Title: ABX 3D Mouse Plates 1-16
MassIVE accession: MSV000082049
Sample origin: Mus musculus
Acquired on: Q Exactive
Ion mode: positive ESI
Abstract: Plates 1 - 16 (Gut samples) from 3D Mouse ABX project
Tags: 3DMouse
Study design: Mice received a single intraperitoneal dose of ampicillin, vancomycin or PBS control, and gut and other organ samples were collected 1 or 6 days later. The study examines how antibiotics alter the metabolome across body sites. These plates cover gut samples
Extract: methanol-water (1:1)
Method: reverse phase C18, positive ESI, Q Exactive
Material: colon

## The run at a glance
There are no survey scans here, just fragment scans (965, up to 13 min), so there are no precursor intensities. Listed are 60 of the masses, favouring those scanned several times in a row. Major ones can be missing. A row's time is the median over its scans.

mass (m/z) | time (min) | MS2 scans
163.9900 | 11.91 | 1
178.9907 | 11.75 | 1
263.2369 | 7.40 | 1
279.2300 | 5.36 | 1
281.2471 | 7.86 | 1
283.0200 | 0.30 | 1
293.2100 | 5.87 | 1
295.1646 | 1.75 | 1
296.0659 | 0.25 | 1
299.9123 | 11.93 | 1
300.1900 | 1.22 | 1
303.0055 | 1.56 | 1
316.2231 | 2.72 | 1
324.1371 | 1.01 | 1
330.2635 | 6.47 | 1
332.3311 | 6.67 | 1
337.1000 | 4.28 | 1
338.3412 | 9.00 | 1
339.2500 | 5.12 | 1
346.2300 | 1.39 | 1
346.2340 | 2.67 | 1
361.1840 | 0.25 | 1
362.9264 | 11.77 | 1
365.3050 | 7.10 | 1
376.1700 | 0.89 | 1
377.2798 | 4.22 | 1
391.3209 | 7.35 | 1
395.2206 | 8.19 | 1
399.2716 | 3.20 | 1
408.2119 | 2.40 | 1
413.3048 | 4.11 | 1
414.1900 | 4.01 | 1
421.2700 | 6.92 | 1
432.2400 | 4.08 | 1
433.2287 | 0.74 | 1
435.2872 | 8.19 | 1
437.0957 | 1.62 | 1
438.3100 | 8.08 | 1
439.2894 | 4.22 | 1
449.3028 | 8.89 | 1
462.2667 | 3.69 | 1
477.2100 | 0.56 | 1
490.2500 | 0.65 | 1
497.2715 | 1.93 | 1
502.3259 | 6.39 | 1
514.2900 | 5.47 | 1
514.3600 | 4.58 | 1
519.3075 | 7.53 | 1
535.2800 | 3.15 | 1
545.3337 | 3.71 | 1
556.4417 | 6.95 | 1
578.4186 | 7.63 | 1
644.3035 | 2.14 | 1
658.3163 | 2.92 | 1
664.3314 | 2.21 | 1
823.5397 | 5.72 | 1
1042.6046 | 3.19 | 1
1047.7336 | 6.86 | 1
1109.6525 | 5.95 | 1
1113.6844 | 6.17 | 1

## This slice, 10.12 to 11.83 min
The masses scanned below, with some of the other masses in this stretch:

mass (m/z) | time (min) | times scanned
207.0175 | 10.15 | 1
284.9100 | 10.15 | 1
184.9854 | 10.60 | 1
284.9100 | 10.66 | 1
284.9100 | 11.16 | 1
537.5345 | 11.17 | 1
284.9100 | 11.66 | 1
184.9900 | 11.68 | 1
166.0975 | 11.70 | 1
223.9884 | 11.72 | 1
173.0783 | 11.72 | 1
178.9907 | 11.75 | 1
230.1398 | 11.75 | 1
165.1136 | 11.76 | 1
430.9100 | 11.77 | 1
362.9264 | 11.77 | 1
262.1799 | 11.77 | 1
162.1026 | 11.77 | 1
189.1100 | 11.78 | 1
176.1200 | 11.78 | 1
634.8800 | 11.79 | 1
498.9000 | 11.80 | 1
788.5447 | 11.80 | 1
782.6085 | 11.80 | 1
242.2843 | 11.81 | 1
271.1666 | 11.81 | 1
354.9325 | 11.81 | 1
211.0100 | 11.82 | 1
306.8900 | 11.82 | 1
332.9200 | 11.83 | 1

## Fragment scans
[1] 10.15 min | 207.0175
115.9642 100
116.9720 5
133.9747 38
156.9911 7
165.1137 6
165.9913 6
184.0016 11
Reads as inorganic or metal-containing ion. A better scan would help confirm this. Confidence 0.78.

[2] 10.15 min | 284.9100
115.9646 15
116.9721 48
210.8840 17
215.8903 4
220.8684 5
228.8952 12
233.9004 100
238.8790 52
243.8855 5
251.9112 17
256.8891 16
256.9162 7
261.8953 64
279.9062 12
Reads as inorganic or metal-containing ion. Confidence 0.80.

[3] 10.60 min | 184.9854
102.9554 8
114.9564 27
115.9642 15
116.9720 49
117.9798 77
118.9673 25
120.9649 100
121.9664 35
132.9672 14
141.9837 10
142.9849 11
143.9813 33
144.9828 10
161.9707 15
Reads as inorganic or metal-containing ion. Confidence 0.80.

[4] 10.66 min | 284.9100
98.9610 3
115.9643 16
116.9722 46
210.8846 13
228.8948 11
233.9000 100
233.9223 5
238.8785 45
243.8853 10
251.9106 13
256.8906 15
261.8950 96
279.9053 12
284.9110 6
Reads as inorganic or metal-containing ion. Confidence 0.80.

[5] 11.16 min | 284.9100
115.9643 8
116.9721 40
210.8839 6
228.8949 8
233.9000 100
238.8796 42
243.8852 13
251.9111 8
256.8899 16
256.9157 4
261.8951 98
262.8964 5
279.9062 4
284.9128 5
Reads as inorganic or metal-containing ion. Confidence 0.80.

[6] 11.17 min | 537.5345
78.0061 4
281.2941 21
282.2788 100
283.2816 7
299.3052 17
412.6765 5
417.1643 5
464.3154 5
Tentatively N-[2-(hexadecanoylamino)ethyl]hexadecanamide, CCCCCCCCCCCCCCCC(=O)NCCNC(=O)CCCCCCCCCCCCCCC or a related isomer (C34H68N2O2, [M+H]+). Confidence 0.53. Likely class: Fatty Acyls.
Fragment ions: 281.2941: C18H37N2+; 282.2788: C18H36NO+; 299.3052: C18H39N2O+

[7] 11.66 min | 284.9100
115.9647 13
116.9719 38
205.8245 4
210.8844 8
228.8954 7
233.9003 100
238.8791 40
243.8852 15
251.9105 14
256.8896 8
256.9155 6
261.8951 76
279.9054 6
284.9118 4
Reads as inorganic or metal-containing ion. Confidence 0.80.

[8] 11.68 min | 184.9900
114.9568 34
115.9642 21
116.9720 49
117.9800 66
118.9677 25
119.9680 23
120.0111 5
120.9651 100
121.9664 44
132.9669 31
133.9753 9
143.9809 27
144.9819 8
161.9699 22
Reads as inorganic or metal-containing ion. Confidence 0.80.

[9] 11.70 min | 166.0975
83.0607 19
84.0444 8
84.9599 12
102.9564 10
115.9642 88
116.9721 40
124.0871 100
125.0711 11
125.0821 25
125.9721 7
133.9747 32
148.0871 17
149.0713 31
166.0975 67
The ion is C8H12N3O+. A better scan would help confirm this.

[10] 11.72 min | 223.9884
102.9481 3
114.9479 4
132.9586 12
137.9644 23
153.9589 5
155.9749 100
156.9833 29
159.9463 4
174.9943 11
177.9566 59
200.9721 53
Reads as inorganic or metal-containing ion. Confidence 0.80.

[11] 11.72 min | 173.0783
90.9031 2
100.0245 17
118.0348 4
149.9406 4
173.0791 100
Reads as inorganic or metal-containing ion. A better scan would help confirm this. Confidence 0.78.

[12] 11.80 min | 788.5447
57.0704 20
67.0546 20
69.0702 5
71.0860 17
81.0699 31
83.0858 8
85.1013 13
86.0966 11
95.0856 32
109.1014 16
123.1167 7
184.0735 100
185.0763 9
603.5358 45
PS 36:2, C42H78NO10P, [M+H]+; phosphatidylserine by its class-specific fragments. Only the total of carbons and double bonds is known.
Fragment ions: 57.0704: C4H9+; 67.0546: C5H7+; 69.0702: C5H9+; 71.0860: C5H11+; 81.0699: C6H9+; 83.0858: C6H11+; 85.1013: C6H13+; 95.0856: C7H11+; 109.1014: C8H13+; 123.1167: C9H15+; 603.5358: C39H71O4+

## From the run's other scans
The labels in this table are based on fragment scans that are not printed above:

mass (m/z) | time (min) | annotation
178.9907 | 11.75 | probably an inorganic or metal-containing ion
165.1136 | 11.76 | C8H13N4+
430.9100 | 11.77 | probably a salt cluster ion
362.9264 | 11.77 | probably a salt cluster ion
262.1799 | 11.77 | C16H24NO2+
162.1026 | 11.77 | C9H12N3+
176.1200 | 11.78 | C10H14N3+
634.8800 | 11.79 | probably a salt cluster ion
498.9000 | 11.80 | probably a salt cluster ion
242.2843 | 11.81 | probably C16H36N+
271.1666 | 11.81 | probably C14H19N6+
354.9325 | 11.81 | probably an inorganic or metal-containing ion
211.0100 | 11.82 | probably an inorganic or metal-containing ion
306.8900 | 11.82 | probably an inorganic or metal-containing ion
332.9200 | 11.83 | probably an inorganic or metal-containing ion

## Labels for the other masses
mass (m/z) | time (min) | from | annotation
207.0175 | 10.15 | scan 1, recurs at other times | probably an inorganic or metal-containing ion (perhaps background, or a peak's tail)
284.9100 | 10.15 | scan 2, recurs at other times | probably an inorganic or metal-containing ion (perhaps background, or a peak's tail)
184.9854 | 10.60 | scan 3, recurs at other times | probably an inorganic or metal-containing ion (perhaps background, or a peak's tail)
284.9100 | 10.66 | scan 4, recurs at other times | probably an inorganic or metal-containing ion (perhaps background, or a peak's tail)
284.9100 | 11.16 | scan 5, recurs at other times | probably an inorganic or metal-containing ion (perhaps background, or a peak's tail)
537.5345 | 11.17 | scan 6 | tentatively N-[2-(hexadecanoylamino)ethyl]hexadecanamide or an isomer, C34H68N2O2 [M+H]+, usually a lab contaminant
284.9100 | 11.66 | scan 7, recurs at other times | probably an inorganic or metal-containing ion (perhaps background, or a peak's tail)
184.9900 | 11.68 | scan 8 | probably an inorganic or metal-containing ion
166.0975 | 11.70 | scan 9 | probably C8H12N3O+
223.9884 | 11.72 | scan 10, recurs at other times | probably an inorganic or metal-containing ion (perhaps background, or a peak's tail)
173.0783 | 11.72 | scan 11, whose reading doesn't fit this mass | unlabelled
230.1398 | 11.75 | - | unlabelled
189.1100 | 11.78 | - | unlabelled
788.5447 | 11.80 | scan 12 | PS 36:2, C42H78NO10P [M+H]+
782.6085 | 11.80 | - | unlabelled